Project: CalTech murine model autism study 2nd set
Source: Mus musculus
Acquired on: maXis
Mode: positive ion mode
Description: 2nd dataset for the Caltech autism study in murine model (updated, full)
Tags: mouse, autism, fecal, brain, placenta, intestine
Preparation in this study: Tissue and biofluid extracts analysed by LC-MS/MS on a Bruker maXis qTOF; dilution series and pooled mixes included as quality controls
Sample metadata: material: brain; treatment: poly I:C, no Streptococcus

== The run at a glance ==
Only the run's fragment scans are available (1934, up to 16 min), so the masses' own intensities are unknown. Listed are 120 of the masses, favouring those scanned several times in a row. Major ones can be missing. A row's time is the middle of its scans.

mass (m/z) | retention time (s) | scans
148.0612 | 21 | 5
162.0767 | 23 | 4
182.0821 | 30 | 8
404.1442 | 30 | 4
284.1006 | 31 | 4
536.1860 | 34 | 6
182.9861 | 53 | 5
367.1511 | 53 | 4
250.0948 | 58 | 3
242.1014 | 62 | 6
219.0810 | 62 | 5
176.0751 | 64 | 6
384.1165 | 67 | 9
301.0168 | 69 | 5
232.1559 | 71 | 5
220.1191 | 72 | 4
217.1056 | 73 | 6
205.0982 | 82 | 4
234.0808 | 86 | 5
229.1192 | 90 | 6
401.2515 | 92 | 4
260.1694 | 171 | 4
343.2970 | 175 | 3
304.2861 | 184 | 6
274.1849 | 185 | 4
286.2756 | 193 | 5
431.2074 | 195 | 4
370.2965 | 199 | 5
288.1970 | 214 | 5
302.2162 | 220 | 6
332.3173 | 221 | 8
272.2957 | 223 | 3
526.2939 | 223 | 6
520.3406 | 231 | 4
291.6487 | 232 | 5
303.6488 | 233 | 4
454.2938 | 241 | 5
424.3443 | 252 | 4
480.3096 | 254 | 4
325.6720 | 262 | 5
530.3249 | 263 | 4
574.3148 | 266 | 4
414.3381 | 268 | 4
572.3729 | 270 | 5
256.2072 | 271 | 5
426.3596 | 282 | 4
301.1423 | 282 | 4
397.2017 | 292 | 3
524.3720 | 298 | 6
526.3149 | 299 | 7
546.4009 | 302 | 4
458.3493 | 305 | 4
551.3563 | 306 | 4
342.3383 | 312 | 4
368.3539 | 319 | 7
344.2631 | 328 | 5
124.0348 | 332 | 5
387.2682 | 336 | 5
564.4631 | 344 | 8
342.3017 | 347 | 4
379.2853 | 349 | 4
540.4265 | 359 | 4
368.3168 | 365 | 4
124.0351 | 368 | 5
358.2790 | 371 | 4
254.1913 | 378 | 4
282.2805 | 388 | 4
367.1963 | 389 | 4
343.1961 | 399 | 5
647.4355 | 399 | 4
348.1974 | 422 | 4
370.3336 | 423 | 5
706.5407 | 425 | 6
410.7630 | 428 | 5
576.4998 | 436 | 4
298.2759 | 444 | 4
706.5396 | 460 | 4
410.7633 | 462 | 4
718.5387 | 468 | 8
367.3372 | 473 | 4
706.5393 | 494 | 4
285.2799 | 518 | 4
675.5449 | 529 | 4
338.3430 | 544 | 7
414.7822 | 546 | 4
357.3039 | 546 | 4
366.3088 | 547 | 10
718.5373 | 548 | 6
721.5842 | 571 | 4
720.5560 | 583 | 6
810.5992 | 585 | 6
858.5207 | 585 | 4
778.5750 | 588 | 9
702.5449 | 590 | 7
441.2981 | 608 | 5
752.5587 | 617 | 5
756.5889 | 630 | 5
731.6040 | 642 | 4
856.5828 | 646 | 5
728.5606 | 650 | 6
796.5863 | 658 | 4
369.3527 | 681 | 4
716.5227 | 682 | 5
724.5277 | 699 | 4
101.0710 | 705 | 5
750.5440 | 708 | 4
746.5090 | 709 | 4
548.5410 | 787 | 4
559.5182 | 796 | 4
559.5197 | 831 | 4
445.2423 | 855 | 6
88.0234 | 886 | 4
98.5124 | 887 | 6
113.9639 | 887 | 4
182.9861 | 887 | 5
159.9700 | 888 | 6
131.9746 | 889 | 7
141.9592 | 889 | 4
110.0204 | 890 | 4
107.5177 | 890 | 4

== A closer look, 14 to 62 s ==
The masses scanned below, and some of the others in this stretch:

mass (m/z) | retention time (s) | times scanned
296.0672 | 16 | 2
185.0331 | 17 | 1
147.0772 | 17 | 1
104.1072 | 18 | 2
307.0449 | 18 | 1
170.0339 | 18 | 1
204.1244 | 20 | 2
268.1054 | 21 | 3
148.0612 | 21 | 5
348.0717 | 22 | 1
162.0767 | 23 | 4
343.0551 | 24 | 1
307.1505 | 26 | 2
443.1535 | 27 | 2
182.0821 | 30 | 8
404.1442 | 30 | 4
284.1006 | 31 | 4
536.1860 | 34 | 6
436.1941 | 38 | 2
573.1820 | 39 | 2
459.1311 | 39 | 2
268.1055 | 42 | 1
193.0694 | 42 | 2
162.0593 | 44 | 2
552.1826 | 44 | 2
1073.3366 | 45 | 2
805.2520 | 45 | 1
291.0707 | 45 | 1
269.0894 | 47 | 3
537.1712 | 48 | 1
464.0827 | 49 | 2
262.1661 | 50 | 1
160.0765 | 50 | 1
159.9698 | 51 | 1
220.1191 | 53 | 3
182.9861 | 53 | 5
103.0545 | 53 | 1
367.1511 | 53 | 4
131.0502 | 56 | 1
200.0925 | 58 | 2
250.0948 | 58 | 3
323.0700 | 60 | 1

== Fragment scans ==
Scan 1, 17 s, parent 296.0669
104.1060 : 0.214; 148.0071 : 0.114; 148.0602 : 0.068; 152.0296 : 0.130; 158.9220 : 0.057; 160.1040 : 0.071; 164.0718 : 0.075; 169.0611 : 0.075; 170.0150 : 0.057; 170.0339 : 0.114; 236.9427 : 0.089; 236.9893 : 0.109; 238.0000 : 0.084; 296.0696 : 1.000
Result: Composition C8H20KNO6P+; not identified further. This scan alone may not settle the call.

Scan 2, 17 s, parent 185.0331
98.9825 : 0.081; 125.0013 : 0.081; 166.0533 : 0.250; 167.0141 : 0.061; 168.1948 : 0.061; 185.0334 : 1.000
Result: Composition C5H10KN2O3+; not identified further. Another ion of the same compound would help confirm this.

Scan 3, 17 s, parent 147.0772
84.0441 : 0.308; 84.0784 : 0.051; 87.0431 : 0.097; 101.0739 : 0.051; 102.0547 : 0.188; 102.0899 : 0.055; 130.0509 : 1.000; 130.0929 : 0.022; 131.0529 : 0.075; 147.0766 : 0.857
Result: [M+H]+ of C5H10N2O3, probably Glutamine, NC(=O)CCC(N)C(=O)O.
Ranked candidates for C5H10N2O3 [M+H]+:
Glutamine, NC(=O)CCC(N)C(=O)O, p=87%
not listed, p=13%
Peak assignments:
147.0766: C5H11N2O3+ (precursor)
130.0509: C5H8NO3+
102.0547: C4H8NO2+
84.0441: C4H6NO+

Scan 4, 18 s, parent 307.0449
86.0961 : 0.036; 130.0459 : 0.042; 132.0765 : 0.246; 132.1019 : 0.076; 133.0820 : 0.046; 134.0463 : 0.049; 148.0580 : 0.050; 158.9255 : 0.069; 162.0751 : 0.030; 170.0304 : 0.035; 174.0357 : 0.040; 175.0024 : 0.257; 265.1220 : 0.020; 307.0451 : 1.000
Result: Losses from the precursor: C5H8O4 to 175.0024. Small ions: 86.0961 C5H12N+.

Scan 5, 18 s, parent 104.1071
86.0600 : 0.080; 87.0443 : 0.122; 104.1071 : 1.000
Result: Best ion formula, uncertain: C5H14NO+. May be an in-source fragment.

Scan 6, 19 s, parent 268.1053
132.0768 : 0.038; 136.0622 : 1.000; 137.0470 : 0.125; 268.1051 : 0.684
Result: Tentatively Adenosine, Nc1ncnc2c1ncn2C1OC(CO)C(O)C1O or a related isomer (C10H13N5O4, [M+H]+).
Ranked candidates for C10H13N5O4 [M+H]+:
Adenosine, Nc1ncnc2c1ncn2C1OC(CO)C(O)C1O, p=31%
2-(hydroxymethyl)-5-(2-imino-1H-purin-9-yl)oxolane-3,4-diol, N=c1nc2c(c[nH]1)ncn2C1OC(CO)C(O)C1O, p=3%
not listed, p=66%
Peak assignments:
268.1051: C10H14N5O4+ (precursor)
137.0470: C5H5N4O+
136.0622: C5H6N5+

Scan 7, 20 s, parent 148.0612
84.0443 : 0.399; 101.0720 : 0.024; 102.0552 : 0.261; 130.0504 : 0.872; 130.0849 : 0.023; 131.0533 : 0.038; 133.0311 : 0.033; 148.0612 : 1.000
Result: [M+H]+ of C5H9NO4; best candidate, uncertain: glutamic acid, NC(CCC(=O)O)C(=O)O.
Ranked candidates for C5H9NO4 [M+H]+:
glutamic acid, NC(CCC(=O)O)C(=O)O, p=67%
not listed, p=33%
Peak assignments:
148.0612: C5H10NO4+ (precursor)
130.0504: C5H8NO3+
102.0552: C4H8NO2+
84.0443: C4H6NO+

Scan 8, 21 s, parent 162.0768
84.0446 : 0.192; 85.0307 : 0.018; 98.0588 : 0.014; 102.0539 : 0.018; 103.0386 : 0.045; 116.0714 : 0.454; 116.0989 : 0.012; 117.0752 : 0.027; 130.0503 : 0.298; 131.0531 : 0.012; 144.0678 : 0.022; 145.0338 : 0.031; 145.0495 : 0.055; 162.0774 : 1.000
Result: Ion C6H12NO4+, likely [M+H]+ of C6H11NO4; structure open. Likely class: Carboxylic acids and derivatives.
Peak assignments:
162.0774: C6H12NO4+ (precursor)
145.0495: C6H9O4+
130.0503: C5H8NO3+
116.0714: C5H10NO2+
103.0386: C4H7O3+
84.0446: C4H6NO+

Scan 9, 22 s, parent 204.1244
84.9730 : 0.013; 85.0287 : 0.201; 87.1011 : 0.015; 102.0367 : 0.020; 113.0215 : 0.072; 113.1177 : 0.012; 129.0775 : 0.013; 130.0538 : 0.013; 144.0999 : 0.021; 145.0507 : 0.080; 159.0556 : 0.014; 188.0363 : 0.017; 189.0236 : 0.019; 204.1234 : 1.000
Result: Composition C9H18NO4+; not identified further. This scan alone may not settle the call.
Peak assignments:
204.1234: C9H18NO4+ (precursor)
145.0507: C6H9O4+
85.0287: C4H5O2+

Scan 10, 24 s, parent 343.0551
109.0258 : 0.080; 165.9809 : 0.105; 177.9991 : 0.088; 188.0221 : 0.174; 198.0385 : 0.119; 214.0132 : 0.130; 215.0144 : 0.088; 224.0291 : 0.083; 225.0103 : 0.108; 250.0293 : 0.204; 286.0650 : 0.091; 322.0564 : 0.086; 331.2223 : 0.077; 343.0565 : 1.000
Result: Losses from the precursor: C5H7NO3 to 214.0132.

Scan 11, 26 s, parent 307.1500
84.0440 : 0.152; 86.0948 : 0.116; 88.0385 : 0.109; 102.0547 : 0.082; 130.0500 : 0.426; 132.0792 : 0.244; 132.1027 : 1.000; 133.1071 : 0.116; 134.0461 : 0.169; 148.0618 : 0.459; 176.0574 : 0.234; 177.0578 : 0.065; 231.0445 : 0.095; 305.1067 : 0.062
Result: Small ions: 130.0500 C5H8NO3+, 102.0547 C4H8NO2+, 88.0385 C3H6NO2+.

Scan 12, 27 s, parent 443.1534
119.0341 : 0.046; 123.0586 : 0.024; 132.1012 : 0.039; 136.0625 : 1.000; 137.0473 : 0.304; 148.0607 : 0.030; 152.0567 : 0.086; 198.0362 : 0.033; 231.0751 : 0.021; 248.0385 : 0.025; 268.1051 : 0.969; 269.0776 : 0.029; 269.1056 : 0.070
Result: Unknown.

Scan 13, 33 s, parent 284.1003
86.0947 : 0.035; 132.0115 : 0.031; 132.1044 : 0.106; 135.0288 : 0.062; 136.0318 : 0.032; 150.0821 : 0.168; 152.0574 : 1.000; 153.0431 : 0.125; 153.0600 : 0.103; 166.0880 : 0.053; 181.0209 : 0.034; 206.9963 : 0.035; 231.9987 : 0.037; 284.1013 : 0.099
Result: Ion C10H14N5O5+, likely [M+H]+ of C10H13N5O5; structure open. Likely class: Purine nucleosides.
Peak assignments:
284.1013: C10H14N5O5+ (precursor)
153.0431: C7H7NO3+•
152.0574: C5H6N5O+
135.0288: C4H7O5+

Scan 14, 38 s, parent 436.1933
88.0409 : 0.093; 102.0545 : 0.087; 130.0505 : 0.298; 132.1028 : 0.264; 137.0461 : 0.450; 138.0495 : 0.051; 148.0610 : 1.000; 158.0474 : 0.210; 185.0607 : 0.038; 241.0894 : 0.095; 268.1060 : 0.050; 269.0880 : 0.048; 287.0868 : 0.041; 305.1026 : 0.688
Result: Small ions: 130.0505 C5H8NO3+, 102.0545 C4H8NO2+, 88.0409 C3H6NO2+.

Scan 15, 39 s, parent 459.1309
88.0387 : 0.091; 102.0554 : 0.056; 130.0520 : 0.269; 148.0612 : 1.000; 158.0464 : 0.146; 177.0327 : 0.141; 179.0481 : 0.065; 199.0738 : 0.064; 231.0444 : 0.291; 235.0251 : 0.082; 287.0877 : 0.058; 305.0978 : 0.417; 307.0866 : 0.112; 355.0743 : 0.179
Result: Likely metal adduct ion.

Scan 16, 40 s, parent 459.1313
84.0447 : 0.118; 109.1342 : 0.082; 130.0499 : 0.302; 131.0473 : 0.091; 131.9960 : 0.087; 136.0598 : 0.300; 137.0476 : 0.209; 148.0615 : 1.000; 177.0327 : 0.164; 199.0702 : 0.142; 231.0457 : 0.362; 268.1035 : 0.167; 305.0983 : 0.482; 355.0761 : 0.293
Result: Likely metal adduct ion.

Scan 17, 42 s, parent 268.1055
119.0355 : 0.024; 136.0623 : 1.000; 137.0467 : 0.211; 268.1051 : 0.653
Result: [M+H]+ of C10H13N5O4, probably Adenosine, Nc1ncnc2c1ncn2C1OC(CO)C(O)C1O.
Ranked candidates for C10H13N5O4 [M+H]+:
Adenosine, Nc1ncnc2c1ncn2C1OC(CO)C(O)C1O, p=84%
not listed, p=16%
Peak assignments:
268.1051: C10H14N5O4+ (precursor)
137.0467: C5H5N4O+
136.0623: C5H6N5+ protonated adenine

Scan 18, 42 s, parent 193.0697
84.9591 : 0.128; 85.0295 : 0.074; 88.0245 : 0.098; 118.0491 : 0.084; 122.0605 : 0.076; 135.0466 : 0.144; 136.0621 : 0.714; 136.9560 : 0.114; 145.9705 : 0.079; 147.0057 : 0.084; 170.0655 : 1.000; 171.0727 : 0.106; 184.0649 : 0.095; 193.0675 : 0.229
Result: Not annotated.

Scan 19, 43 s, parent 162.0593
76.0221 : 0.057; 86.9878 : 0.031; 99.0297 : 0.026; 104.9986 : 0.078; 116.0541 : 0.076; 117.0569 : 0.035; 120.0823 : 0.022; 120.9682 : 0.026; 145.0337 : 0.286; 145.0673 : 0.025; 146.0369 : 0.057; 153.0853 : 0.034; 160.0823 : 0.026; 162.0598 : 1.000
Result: Best ion formula, uncertain: C6H12NO2S+. This scan alone may not settle the call.

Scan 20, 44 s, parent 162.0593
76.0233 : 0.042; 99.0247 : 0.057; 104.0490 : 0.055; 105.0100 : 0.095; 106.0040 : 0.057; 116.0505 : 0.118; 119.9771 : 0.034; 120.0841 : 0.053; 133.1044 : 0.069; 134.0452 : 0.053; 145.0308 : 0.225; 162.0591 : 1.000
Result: Best ion formula, uncertain: C6H12NO2S+.

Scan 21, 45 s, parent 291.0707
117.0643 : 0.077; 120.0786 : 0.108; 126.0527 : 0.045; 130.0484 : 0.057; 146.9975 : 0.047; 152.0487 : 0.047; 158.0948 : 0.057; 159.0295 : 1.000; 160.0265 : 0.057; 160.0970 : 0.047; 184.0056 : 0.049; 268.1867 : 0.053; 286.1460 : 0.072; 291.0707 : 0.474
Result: [M+Na]+ of C10H12N4O5, probably Inosine, O=c1nc[nH]c2c1ncn2C1OC(CO)C(O)C1O. Likely class: Purine nucleosides. Another ion of the same compound would help confirm this.
Peak assignments:
291.0707: C10H12N4NaO5+ (precursor)
152.0487: C9H7NNa+
126.0527: C4H9NNaO2+

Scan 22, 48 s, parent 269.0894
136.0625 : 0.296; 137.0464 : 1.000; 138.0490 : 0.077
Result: Appears at about the same time as scan 21, and the two masses fit one molecule, C10H12N4O5, as [M+Na]+ there and [M+H]+ here. C10H12N4O5, seen as [M+H]+; assigned to Inosine, O=c1nc[nH]c2c1ncn2C1OC(CO)C(O)C1O.
Ranked candidates for C10H12N4O5 [M+H]+:
Inosine, O=c1nc[nH]c2c1ncn2C1OC(CO)C(O)C1O, p=91%
not listed, p=9%
Peak assignments:
137.0464: C5H5N4O+ from *n1cnc2c(=O)nc[nH]c21
136.0625: C7H8N2O+•

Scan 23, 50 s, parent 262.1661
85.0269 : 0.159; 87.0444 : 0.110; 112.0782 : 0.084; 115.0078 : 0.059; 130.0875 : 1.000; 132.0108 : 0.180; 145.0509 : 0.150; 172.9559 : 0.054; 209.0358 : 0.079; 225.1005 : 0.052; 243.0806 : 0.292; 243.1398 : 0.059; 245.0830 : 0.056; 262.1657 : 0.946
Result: Best ion formula, uncertain: C12H24NO5+. This scan alone may not settle the call.
Peak assignments:
262.1657: C12H24NO5+ (precursor)
145.0509: C6H9O4+
130.0875: C6H12NO2+
87.0444: C4H7O2+

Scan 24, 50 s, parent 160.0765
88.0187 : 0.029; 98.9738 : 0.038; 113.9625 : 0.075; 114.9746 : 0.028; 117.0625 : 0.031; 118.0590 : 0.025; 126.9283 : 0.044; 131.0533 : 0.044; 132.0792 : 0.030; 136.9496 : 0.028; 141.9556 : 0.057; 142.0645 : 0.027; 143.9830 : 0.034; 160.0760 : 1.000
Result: Ion C10H10NO+, likely [M+H]+ of C10H9NO; structure open.

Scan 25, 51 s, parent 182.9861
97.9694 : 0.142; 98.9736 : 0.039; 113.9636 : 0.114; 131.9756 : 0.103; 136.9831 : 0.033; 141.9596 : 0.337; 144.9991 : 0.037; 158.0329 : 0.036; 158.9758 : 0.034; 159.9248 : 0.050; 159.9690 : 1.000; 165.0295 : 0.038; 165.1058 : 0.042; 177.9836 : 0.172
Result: Likely inorganic or metal-containing ion.

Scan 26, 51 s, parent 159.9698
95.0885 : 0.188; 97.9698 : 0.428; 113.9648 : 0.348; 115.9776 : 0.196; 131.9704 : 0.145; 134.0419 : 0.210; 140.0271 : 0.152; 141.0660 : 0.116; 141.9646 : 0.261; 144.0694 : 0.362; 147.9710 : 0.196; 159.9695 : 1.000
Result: Best ion formula, uncertain: C4H2NO4S+.

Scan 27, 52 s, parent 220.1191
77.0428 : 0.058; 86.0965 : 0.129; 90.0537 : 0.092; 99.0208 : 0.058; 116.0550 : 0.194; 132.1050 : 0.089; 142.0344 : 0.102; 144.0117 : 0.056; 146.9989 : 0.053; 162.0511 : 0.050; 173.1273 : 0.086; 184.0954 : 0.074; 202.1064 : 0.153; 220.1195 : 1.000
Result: Best ion formula, uncertain: C9H18NO5+.

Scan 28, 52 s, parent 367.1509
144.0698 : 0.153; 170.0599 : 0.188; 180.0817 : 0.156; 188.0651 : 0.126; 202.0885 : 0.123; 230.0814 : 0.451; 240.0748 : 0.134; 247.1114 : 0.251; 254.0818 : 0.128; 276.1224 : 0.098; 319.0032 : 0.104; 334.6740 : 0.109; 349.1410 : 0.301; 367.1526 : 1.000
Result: Tentatively Tryptophan 2-C-mannoside, NC(Cc1c(C2OC(CO)C(O)C(O)C2O)[nH]c2ccccc12)C(=O)O or a related isomer (C17H22N2O7, [M+H]+). Likely class: Indoles and derivatives.
Ranked candidates for C17H22N2O7 [M+H]+:
Tryptophan 2-C-mannoside, NC(Cc1c(C2OC(CO)C(O)C(O)C2O)[nH]c2ccccc12)C(=O)O, p=43%
NC(Cc1c[nH]c2ccccc12)C(=O)C(O)C(=O)C(O)C(O)C(O)CO, p=4%
not listed, p=53%
Peak assignments:
367.1526: C17H23N2O7+ (precursor)
349.1410: C17H21N2O6+
276.1224: C15H18NO4+
254.0818: C15H12NO3+
240.0748: C10H12N2O5+•
230.0814: C13H12NO3+
202.0885: C12H12NO2+
180.0817: C13H10N+
170.0599: C11H8NO+
144.0698: C9H8N2+•

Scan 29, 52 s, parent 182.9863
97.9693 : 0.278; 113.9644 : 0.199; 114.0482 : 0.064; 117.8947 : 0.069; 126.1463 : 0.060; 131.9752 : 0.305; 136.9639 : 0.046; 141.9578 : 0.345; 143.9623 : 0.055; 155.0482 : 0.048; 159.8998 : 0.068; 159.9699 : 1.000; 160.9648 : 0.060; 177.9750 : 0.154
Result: Likely inorganic or metal-containing ion.

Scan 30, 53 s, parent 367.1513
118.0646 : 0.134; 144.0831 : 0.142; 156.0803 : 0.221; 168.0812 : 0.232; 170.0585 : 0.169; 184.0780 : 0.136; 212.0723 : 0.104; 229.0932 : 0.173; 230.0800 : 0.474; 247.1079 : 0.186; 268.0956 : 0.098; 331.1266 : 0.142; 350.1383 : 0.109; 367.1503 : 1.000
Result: Ion C17H23N2O7+, likely [M+H]+ of C17H22N2O7; structure open. This scan alone may not settle the call.
Ranked candidates for C17H22N2O7 [M+H]+:
Tryptophan 2-C-mannoside, NC(Cc1c(C2OC(CO)C(O)C(O)C2O)[nH]c2ccccc12)C(=O)O, p=28%
not listed, p=72%
Peak assignments:
367.1503: C17H23N2O7+ (precursor)
268.0956: C13H16O6+•
247.1079: C13H15N2O3+
230.0800: C10H14O6+•
170.0585: C8H10O4+•
168.0812: C12H10N+
156.0803: C11H10N+
118.0646: C8H8N+

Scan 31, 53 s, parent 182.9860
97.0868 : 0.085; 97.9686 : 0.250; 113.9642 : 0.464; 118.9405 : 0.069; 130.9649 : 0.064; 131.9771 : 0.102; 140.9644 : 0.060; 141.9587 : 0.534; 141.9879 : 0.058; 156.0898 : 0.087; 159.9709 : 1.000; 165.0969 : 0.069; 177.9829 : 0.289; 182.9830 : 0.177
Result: Likely inorganic or metal-containing ion.

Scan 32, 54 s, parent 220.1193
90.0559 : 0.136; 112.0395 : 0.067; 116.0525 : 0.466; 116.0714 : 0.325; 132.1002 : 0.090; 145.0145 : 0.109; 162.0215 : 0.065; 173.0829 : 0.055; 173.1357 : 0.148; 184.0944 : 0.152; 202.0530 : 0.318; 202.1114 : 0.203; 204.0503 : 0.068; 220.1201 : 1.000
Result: Composition C9H18NO5+; not identified further. This scan alone may not settle the call.

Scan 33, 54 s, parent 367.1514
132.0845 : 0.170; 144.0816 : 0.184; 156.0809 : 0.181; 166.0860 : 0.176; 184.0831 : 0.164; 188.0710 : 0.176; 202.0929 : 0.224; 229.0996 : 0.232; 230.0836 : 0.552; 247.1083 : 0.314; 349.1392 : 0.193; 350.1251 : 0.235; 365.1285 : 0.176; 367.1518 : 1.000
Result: Best ion formula, uncertain: C17H23N2O7+.
Ranked candidates for C17H22N2O7 [M+H]+:
Tryptophan 2-C-mannoside, NC(Cc1c(C2OC(CO)C(O)C(O)C2O)[nH]c2ccccc12)C(=O)O, p=10%
1-beta-D-Glucopyranosyl-L-tryptophan, NC(Cc1cn(C2OC(CO)C(O)C(O)C2O)c2ccccc12)C(=O)O, p=5%
not listed, p=85%
Peak assignments:
367.1518: C17H23N2O7+ (precursor)
350.1251: C17H20NO7+
349.1392: C17H21N2O6+
247.1083: C13H15N2O3+
230.0836: C13H12NO3+
229.0996: C13H13N2O2+
188.0710: C11H10NO2+
184.0831: C5H14NO6+
166.0860: C9H12NO2+
156.0809: C11H10N+
144.0816: C10H10N+

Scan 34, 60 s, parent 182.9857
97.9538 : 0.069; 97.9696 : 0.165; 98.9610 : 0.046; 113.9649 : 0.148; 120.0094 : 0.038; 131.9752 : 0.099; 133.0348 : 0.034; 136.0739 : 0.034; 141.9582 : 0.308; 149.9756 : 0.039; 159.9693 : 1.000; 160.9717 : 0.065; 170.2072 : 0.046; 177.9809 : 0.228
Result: Likely inorganic or metal-containing ion.

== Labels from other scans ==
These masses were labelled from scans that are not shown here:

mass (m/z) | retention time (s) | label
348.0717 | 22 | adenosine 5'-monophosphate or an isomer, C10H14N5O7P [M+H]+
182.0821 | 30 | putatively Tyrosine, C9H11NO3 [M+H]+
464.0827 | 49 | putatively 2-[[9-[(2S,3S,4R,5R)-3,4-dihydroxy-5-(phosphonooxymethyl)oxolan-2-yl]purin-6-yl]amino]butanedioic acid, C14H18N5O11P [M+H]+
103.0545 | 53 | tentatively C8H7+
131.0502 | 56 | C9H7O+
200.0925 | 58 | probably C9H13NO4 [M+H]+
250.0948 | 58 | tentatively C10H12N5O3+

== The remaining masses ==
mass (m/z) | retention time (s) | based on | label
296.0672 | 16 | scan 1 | probably C8H20KNO6P+
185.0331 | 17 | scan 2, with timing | probably [M+K]+ of the molecule that gives 147.0772 (likely Glutamine)
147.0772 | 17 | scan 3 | likely Glutamine, C5H10N2O3 [M+H]+
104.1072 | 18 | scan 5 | tentatively C5H14NO+
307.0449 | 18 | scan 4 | no label
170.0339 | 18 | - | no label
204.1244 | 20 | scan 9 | probably C9H18NO4+
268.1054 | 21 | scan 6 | tentatively Adenosine or an isomer, C10H13N5O4 [M+H]+
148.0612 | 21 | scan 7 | tentatively glutamic acid, C5H9NO4 [M+H]+
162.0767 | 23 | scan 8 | probably C6H11NO4 [M+H]+
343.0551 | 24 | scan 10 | no label
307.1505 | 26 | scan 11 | no label
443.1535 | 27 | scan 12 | no label
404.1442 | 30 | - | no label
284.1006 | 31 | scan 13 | probably C10H13N5O5 [M+H]+
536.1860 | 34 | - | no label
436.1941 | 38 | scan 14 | no label
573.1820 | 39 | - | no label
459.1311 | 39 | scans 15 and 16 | probably a metal adduct ion
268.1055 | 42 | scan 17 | likely Adenosine, C10H13N5O4 [M+H]+
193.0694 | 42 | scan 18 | no label
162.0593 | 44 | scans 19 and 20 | tentatively C6H12NO2S+
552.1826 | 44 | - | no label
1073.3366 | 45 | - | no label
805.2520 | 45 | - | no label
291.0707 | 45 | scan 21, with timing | probably [M+Na]+ of the molecule that gives 269.0894 (Inosine)
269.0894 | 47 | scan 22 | Inosine, C10H12N4O5 [M+H]+
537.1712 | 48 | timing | probably [2M+H]+ of the molecule that gives 269.0894 (Inosine)
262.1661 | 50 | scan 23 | tentatively C12H24NO5+
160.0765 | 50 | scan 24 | probably C10H9NO [M+H]+
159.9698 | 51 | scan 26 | tentatively C4H2NO4S+
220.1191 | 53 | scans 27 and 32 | tentatively C9H18NO5+
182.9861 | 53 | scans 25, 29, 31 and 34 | probably an inorganic or metal-containing ion
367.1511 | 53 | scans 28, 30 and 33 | tentatively Tryptophan 2-C-mannoside or an isomer, C17H22N2O7 [M+H]+
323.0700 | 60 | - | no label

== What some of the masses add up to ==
- At 17 s, 2 masses probably come from one molecule, likely Glutamine (C5H10N2O3): 147.0772 [M+H]+ and 185.0331 [M+K]+.
- At 47 s, 3 masses probably come from one molecule, Inosine (C10H12N4O5): 269.0894 [M+H]+, 291.0707 [M+Na]+ and 537.1712 [2M+H]+.